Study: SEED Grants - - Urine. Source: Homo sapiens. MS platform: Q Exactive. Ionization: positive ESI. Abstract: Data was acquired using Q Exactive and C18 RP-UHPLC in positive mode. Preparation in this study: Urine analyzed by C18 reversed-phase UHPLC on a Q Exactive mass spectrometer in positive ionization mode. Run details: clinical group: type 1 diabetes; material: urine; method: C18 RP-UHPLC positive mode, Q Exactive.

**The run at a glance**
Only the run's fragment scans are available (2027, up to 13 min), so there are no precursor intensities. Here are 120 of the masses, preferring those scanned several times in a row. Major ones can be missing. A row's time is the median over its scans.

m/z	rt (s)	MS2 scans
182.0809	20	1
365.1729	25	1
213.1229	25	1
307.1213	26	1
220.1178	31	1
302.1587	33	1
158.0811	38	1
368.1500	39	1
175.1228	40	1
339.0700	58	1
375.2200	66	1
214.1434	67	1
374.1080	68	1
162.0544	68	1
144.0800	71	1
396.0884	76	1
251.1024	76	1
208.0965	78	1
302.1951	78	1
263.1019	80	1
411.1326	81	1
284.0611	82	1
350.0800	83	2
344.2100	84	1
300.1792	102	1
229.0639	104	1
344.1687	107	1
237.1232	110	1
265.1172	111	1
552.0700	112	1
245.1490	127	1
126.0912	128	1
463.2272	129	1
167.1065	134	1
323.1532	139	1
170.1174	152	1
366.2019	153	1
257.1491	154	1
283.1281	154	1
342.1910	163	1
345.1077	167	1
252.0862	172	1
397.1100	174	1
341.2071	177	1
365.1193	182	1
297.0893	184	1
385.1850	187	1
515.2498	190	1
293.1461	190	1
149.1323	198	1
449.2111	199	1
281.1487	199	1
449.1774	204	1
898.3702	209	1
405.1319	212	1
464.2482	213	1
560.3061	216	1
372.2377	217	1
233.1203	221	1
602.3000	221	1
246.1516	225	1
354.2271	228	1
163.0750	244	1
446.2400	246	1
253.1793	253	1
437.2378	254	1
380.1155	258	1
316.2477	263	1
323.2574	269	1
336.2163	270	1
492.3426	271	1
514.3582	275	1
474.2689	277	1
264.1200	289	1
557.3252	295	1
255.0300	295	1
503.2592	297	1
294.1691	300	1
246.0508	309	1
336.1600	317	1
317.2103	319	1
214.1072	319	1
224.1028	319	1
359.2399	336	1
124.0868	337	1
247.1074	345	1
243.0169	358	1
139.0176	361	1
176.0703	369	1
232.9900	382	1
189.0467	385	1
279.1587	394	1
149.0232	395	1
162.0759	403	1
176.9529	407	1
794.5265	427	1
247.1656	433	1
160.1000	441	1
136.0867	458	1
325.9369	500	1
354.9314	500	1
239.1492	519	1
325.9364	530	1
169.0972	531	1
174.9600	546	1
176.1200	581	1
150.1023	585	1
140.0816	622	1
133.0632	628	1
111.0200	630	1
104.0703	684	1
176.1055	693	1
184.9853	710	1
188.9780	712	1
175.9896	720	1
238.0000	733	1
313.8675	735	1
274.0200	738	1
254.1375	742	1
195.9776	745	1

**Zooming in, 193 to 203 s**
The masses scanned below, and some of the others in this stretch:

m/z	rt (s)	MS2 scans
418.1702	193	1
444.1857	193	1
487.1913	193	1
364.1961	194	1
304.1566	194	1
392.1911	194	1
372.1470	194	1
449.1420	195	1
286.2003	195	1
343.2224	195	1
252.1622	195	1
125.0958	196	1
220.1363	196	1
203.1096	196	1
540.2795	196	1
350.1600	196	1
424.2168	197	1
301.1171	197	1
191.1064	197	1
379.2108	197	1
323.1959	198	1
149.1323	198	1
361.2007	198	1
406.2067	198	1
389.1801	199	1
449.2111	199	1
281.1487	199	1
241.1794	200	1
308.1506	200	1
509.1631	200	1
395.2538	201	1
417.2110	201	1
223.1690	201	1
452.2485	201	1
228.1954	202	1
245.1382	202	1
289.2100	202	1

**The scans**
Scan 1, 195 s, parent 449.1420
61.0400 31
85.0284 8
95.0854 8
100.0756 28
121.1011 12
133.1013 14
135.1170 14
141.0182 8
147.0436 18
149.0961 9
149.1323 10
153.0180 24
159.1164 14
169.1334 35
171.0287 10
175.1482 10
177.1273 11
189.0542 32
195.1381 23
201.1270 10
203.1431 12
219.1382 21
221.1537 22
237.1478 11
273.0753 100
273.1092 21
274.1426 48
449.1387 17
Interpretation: Likely formula C20H26O10 ([M+Na]+, ion C20H26NaO10+). A better scan would help confirm this.
Annotated peaks: 449.1387 precursor; 273.1092 C14H18NaO4+; 273.0753 C15H13O5+; 237.1478 C14H21O3+; 221.1537 C14H21O2+; 219.1382 C14H19O2+; 203.1431 C14H19O+; 201.1270 C14H17O+; 195.1381 C12H19O2+; 189.0542 C11H9O3+; 177.1273 C12H17O+; 175.1482 C13H19+; 171.0287 C7H7O5+; 159.1164 C12H15+; 153.0180 C7H5O4+; 149.1323 C11H17+; 149.0961 C10H13O+; 147.0436 C9H7O2+; 141.0182 C6H5O4+; 135.1170 C10H15+; 133.1013 C10H13+; 121.1011 C9H13+; 95.0854 C7H11+; 85.0284 C4H5O2+

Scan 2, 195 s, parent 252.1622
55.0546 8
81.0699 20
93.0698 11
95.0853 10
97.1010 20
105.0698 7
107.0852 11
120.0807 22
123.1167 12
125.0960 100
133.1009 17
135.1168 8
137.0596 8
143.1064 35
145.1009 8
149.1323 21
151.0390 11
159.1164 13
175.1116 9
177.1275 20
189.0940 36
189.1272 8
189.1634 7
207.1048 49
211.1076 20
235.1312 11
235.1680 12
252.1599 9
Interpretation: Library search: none. Formula candidates: C11H26NO3S+, score 0.44. Neutral losses: C2H7N to 207.1048.

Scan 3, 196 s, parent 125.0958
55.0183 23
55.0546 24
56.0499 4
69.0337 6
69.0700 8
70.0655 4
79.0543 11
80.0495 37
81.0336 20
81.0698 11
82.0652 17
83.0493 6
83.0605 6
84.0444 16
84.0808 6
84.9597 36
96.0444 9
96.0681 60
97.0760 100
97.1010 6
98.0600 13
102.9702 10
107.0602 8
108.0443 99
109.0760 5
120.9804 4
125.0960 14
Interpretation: Composition C8H13O+; not identified further. Much of the strong signal is not assigned to this ion.

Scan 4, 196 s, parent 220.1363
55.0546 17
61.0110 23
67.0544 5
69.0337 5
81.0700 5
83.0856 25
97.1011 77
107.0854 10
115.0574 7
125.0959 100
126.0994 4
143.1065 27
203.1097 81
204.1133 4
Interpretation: Composition C10H22NO2S+; not identified further. Class: Lactones.
Annotated peaks: 203.1097 C10H19O2S+ (loss of NH3); 143.1065 C8H15O2+ (loss of C2H7NS); 125.0959 C8H13O+; 115.0574 C6H11S+; 107.0854 C8H11+; 97.1011 C7H13+; 83.0856 C6H11+; 81.0700 C6H9+; 69.0337 C4H5O+; 67.0544 C5H7+; 61.0110 C2H5S+; 55.0546 C4H7+

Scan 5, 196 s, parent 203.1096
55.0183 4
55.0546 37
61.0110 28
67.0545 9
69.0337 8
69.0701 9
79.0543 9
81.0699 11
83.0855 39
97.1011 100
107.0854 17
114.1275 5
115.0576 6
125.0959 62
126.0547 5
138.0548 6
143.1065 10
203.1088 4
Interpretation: Composition C10H19O2S+; not identified further.
Annotated peaks: 203.1088 precursor; 143.1065 C8H15O2+ (loss of C2H4S); 125.0959 C8H13O+ (loss of C2H6OS); 115.0576 C6H11S+ (loss of C4H8O2); 107.0854 C8H11+; 97.1011 C7H13+; 83.0855 C6H11+; 81.0699 C6H9+; 79.0543 C6H7+; 69.0701 C5H9+; 69.0337 C4H5O+; 67.0545 C5H7+; 61.0110 C2H5S+; 55.0546 C4H7+; 55.0183 C3H3O+

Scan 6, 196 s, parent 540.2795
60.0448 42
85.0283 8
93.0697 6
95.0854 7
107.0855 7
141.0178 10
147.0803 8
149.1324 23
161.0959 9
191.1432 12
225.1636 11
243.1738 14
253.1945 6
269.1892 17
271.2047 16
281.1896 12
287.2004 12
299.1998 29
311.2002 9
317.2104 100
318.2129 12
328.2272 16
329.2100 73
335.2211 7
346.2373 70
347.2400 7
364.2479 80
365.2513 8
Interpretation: Ion formula probably C27H42NO10+.
Annotated peaks: 364.2479 C21H34NO4+; 346.2373 C21H32NO3+; 335.2211 C20H31O4+; 329.2100 C21H29O3+; 328.2272 C21H30NO2+; 317.2104 C20H29O3+; 311.2002 C21H27O2+; 299.1998 C20H27O2+; 287.2004 C19H27O2+; 281.1896 C20H25O+; 271.2047 C19H27O+; 269.1892 C19H25O+; 253.1945 C19H25+; 243.1738 C17H23O+; 225.1636 C17H21+; 191.1432 C13H19O+; 161.0959 C11H13O+; 149.1324 C11H17+; 147.0803 C10H11O+; 141.0178 C6H5O4+; 107.0855 C8H11+; 95.0854 C7H11+; 93.0697 C7H9+; 85.0283 C4H5O2+; 60.0448 C2H6NO+

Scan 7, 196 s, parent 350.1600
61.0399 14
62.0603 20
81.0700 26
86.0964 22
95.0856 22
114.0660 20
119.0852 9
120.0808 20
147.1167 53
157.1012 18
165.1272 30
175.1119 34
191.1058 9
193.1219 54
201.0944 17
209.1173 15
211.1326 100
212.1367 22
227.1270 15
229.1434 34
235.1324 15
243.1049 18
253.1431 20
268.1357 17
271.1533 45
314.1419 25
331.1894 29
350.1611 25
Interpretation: Ion formula probably C18H24NO6+.
Annotated peaks: 350.1611 precursor; 253.1431 C14H21O4+ (loss of C4H3NO2); 235.1324 C14H19O3+; 229.1434 C12H21O4+; 227.1270 C12H19O4+; 211.1326 C12H19O3+; 209.1173 C12H17O3+; 193.1219 C12H17O2+; 191.1058 C12H15O2+; 175.1119 C12H15O+; 165.1272 C11H17O+; 157.1012 C12H13+; 147.1167 C11H15+; 120.0808 C8H10N+; 119.0852 C9H11+; 95.0856 C7H11+; 86.0964 C5H12N+; 81.0700 C6H9+; 62.0603 C2H8NO+

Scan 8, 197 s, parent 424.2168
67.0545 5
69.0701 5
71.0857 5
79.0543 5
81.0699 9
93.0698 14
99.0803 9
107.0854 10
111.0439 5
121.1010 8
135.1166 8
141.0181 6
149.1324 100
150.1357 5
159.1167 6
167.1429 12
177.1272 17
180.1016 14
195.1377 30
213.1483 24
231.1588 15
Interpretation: Likely formula C18H30O10 ([M+NH4]+, ion C18H34NO10+).
Annotated peaks: 231.1588 C12H23O4+; 213.1483 C12H21O3+; 195.1377 C12H19O2+; 180.1016 C10H14NO2+; 177.1272 C12H17O+; 167.1429 C11H19O+; 159.1167 C12H15+; 149.1324 C11H17+; 141.0181 C6H5O4+; 135.1166 C10H15+; 121.1010 C9H13+; 111.0439 C6H7O2+; 107.0854 C8H11+; 99.0803 C6H11O+; 93.0698 C7H9+; 81.0699 C6H9+; 79.0543 C6H7+; 71.0857 C5H11+; 69.0701 C5H9+; 67.0545 C5H7+

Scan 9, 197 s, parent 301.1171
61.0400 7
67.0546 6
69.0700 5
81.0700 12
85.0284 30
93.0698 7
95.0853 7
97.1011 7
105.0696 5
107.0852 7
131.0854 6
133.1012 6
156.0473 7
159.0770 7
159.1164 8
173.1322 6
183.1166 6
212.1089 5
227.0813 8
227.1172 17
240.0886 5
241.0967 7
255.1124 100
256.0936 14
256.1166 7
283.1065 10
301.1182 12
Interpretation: Ion formula probably C16H17N2O4+.
Annotated peaks: 301.1182 precursor; 283.1065 C16H15N2O3+ (loss of H2O); 255.1124 C15H15N2O2+ (loss of CH2O2); 241.0967 C14H13N2O2+ (loss of C2H4O2); 227.1172 C14H15N2O+ (loss of C2H2O3); 227.0813 C13H11N2O2+ (loss of C3H6O2); 183.1166 C14H15+; 173.1322 C13H17+; 159.1164 C12H15+; 159.0770 C6H11N2O3+; 133.1012 C10H13+; 131.0854 C10H11+; 107.0852 C8H11+; 105.0696 C8H9+; 95.0853 C7H11+; 93.0698 C7H9+; 85.0284 C4H5O2+; 81.0700 C6H9+; 69.0700 C5H9+; 67.0546 C5H7+

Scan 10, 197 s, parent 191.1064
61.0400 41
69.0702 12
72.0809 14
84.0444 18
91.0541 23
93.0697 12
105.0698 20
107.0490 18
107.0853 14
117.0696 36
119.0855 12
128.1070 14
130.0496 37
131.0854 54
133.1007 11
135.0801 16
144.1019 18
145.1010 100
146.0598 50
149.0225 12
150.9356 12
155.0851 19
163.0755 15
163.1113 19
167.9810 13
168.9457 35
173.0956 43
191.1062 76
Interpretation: Composition C12H15O2+; not identified further.
Annotated peaks: 191.1062 precursor; 173.0956 C12H13O+ (loss of H2O); 163.1113 C11H15O+ (loss of CO); 163.0755 C10H11O2+ (loss of C2H4); 155.0851 C12H11+ (loss of 2 H2O); 145.1010 C11H13+ (loss of CH2O2); 135.0801 C9H11O+ (loss of C3H4O); 133.1007 C10H13+ (loss of C2H2O2); 131.0854 C10H11+ (loss of C2H4O2); 119.0855 C9H11+ (loss of C3H4O2); 117.0696 C9H9+ (loss of C3H6O2); 107.0853 C8H11+ (loss of C4H4O2); 107.0490 C7H7O+ (loss of C5H8O); 105.0698 C8H9+ (loss of C4H6O2); 93.0697 C7H9+ (loss of C5H6O2); 91.0541 C7H7+; 69.0702 C5H9+

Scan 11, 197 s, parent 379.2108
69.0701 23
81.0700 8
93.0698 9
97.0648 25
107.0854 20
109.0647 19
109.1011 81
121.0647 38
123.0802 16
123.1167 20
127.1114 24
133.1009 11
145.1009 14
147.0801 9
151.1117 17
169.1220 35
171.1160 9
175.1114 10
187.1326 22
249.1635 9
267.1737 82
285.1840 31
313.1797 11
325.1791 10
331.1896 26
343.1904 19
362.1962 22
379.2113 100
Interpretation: [M+H]+ of C21H30O6; probably 18-hydroxycortisol, CC12CCC(=O)C=C1CCC1C2C(O)CC2(CO)C1CCC2(O)C(=O)CO or a near isomer. Class: Steroids and steroid derivatives.
Annotated peaks: 379.2113 precursor; 343.1904 C21H27O4+ (loss of 2 H2O); 331.1896 C20H27O4+ (loss of CH4O2); 325.1791 C21H25O3+ (loss of 3 H2O); 313.1797 C20H25O3+; 285.1840 C19H25O2+ (loss of C2H6O4); 267.1737 C19H23O+; 249.1635 C19H21+; 187.1326 C10H19O3+; 175.1114 C12H15O+; 171.1160 C13H15+; 169.1220 C10H17O2+; 151.1117 C10H15O+; 147.0801 C10H11O+; 145.1009 C11H13+; 133.1009 C10H13+; 127.1114 C8H15O+; 123.1167 C9H15+; 123.0802 C8H11O+; 121.0647 C8H9O+; 109.1011 C8H13+; 109.0647 C7H9O+; 107.0854 C8H11+; 97.0648 C6H9O+; 93.0698 C7H9+; 81.0700 C6H9+; 69.0701 C5H9+
Candidates for C21H30O6 [M+H]+, with the chance of each: 18-hydroxycortisol, CC12CCC(=O)C=C1CCC1C2C(O)CC2(CO)C1CCC2(O)C(=O)CO (0.06); CC12CCC(=O)C=C1CCC1C2C(O)CC23COC(O)(CO)C2(O)CCC13 (0.04); other (0.90)

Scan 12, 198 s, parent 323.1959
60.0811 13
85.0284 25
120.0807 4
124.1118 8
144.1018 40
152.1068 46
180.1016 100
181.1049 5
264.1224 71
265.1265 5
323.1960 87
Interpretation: Likely formula C17H26N2O4 ([M+H]+, ion C17H27N2O4+).
Annotated peaks: 323.1960 precursor; 264.1224 C14H18NO4+ (loss of C3H9N); 180.1016 C10H14NO2+; 152.1068 C9H14NO+; 144.1018 C7H14NO2+; 124.1118 C8H14N+; 120.0807 C8H10N+; 85.0284 C4H5O2+; 60.0811 C3H10N+
Candidates for C17H26N2O4 [M+H]+, with the chance of each: CCCCc1ccc(C(=O)OC(CC(=O)[O-])C[N+](C)(C)C)nc1 (in silico) (0.17); other (0.83)

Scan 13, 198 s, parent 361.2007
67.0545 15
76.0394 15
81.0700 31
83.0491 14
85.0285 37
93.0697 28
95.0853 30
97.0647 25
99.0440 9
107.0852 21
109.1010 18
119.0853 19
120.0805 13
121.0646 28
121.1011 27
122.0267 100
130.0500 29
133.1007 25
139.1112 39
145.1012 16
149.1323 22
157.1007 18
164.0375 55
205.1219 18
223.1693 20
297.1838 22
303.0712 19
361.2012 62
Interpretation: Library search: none. No confident formula. Neutral losses: CH2O2 + H2O to 297.1838. Low-mass fragments fit 157.1007 C12H13+, 149.1323 C11H17+, 145.1012 C11H13+, 133.1007 C10H13+, 130.0500 C5H8NO3+, 121.1011 C9H13+, 121.0646 C8H9O+, 120.0805 C8H10N+, 119.0853 C9H11+, 109.1010 C8H13+, 107.0852 C8H11+, 99.0440 C5H7O2+, 97.0647 C6H9O+, 95.0853 C7H11+, 93.0697 C7H9+, 85.0285 C4H5O2+, 83.0491 C5H7O+, 81.0700 C6H9+, 76.0394 C2H6NO2+, 67.0545 C5H7+.

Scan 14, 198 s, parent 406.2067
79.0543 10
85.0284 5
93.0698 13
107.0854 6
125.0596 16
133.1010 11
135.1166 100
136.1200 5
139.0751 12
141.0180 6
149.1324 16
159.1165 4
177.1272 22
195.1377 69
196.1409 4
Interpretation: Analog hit: 2-[2-[(Z)-pent-2-enyl]-3-[3,4,5-trihydroxy-6-(hydroxymethyl)oxan-2-yl]oxycyclopentyl]acetic acid | CCC=CCC1C(CC(=O)O)CCC1OC1OC(CO)C(O)C(O)C1O | [M+NH4]+ | delta +13.9793 | +O -H2. 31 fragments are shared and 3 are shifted. Formula C18H28O9, [M+NH4]+. Reads as CH2 oxidized to a carbonyl.
Annotated peaks: 195.1377 C12H19O2+; 177.1272 C12H17O+; 159.1165 C12H15+; 149.1324 C11H17+; 141.0180 C6H5O4+; 139.0751 C8H11O2+; 135.1166 C10H15+; 133.1010 C10H13+; 125.0596 C7H9O2+; 107.0854 C8H11+; 93.0698 C7H9+; 85.0284 C4H5O2+; 79.0543 C6H7+

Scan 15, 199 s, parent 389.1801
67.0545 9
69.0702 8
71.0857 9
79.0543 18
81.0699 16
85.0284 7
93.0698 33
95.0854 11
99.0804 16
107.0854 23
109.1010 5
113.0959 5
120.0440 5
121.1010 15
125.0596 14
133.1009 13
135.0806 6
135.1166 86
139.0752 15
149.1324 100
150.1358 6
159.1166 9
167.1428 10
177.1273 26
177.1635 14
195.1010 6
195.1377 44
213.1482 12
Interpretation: Comes out with scan 8, and the two masses fit one molecule, C18H30O10, as [M+NH4]+ there and [M+H-H2O]+ here. The ion is then C18H29O9+.
Annotated peaks: 213.1482 C12H21O3+; 195.1377 C12H19O2+; 195.1010 C11H15O3+; 177.1635 C13H21+; 177.1273 C12H17O+; 167.1428 C11H19O+; 159.1166 C12H15+; 149.1324 C11H17+; 139.0752 C8H11O2+; 135.1166 C10H15+; 135.0806 C9H11O+; 133.1009 C10H13+; 125.0596 C7H9O2+; 121.1010 C9H13+; 113.0959 C7H13O+; 109.1010 C8H13+; 107.0854 C8H11+; 99.0804 C6H11O+; 95.0854 C7H11+; 93.0698 C7H9+; 85.0284 C4H5O2+; 81.0699 C6H9+; 79.0543 C6H7+; 71.0857 C5H11+; 69.0702 C5H9+; 67.0545 C5H7+

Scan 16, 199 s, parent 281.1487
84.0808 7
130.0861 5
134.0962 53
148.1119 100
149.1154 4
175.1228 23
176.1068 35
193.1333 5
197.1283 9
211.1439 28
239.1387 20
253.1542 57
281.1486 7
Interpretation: Likely formula C14H20N2O4 ([M+H]+, ion C14H21N2O4+).
Annotated peaks: 281.1486 precursor; 253.1542 C13H21N2O3+ (loss of CO); 239.1387 C12H19N2O3+ (loss of C2H2O); 211.1439 C11H19N2O2+ (loss of C3H2O2); 197.1283 C10H17N2O2+ (loss of C4H4O2); 193.1333 C11H17N2O+ (loss of C3H4O3); 176.1068 C11H14NO+; 175.1228 C11H15N2+; 148.1119 C10H14N+; 134.0962 C9H12N+; 130.0861 C6H12NO2+; 84.0808 C5H10N+
Candidates for C14H20N2O4 [M+H]+, with the chance of each: CC(=O)NC(CCCCn1c(C)ccc1C=O)C(=O)O (in silico) (0.17); other (0.83)

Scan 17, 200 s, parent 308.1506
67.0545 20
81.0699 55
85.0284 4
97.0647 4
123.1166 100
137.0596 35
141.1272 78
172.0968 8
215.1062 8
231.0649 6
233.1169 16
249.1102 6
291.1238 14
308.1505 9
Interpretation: Composition C13H26NO5S+; not identified further.
Annotated peaks: 308.1505 precursor; 172.0968 C8H14NO3+; 141.1272 C9H17O+; 137.0596 C8H9O2+; 123.1166 C9H15+; 97.0647 C6H9O+; 85.0284 C4H5O2+; 81.0699 C6H9+; 67.0545 C5H7+

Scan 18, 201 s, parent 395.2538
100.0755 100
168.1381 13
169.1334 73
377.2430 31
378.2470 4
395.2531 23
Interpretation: Ion formula probably C21H35N2O5+.
Annotated peaks: 395.2531 precursor; 377.2430 C21H33N2O4+ (loss of H2O); 169.1334 C9H17N2O+; 168.1381 C10H18NO+; 100.0755 C5H10NO+

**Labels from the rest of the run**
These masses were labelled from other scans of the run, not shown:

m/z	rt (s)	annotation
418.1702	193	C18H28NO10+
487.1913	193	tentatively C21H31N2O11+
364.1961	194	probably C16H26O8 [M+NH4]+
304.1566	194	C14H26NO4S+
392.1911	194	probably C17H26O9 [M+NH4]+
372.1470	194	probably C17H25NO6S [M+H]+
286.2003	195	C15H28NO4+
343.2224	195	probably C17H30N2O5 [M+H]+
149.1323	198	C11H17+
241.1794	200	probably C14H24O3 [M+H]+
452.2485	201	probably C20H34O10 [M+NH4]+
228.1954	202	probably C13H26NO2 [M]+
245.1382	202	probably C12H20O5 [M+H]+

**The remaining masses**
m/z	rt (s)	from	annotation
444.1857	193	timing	probably [M+NH4]+ of the molecule that gives 449.1420 (C20H26O10)
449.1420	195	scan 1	probably C20H26O10 [M+Na]+
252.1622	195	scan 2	no label
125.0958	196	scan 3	probably C8H13O+ (the spectrum may be mixed)
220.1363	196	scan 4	C10H22NO2S+
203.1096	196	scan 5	C10H19O2S+
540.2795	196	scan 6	tentatively C27H42NO10+
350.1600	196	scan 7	tentatively C18H24NO6+
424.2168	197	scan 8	probably C18H30O10 [M+NH4]+
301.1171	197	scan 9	tentatively C16H17N2O4+
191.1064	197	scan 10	C12H15O2+
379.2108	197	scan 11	likely 18-hydroxycortisol or an isomer, C21H30O6 [M+H]+
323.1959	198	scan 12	probably C17H26N2O4 [M+H]+
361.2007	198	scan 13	no label
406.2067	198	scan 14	probably C18H28O9 [M+NH4]+
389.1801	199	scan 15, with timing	probably [M+H-H2O]+ of the molecule that gives 424.2168 (C18H30O10)
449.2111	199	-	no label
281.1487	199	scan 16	probably C14H20N2O4 [M+H]+
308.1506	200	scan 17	C13H26NO5S+
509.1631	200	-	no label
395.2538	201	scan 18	tentatively C21H35N2O5+
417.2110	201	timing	probably [M+H-H2O]+ of the molecule that gives 452.2485 (C20H34O10)
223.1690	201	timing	probably [M+H-H2O]+ of the molecule that gives 241.1794 (C14H24O3)
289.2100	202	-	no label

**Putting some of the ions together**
- At 195 s, 2 masses probably come from one molecule, C20H26O10: 449.1420 [M+Na]+ and 444.1857 [M+NH4]+.
- At 197 s, 2 masses probably come from one molecule, C18H30O10: 424.2168 [M+NH4]+ and 389.1801 [M+H-H2O]+.
- At 200 s, 2 masses probably come from one molecule, C14H24O3: 241.1794 [M+H]+ and 223.1690 [M+H-H2O]+.
- At 201 s, 2 masses probably come from one molecule, C20H34O10: 452.2485 [M+NH4]+ and 417.2110 [M+H-H2O]+.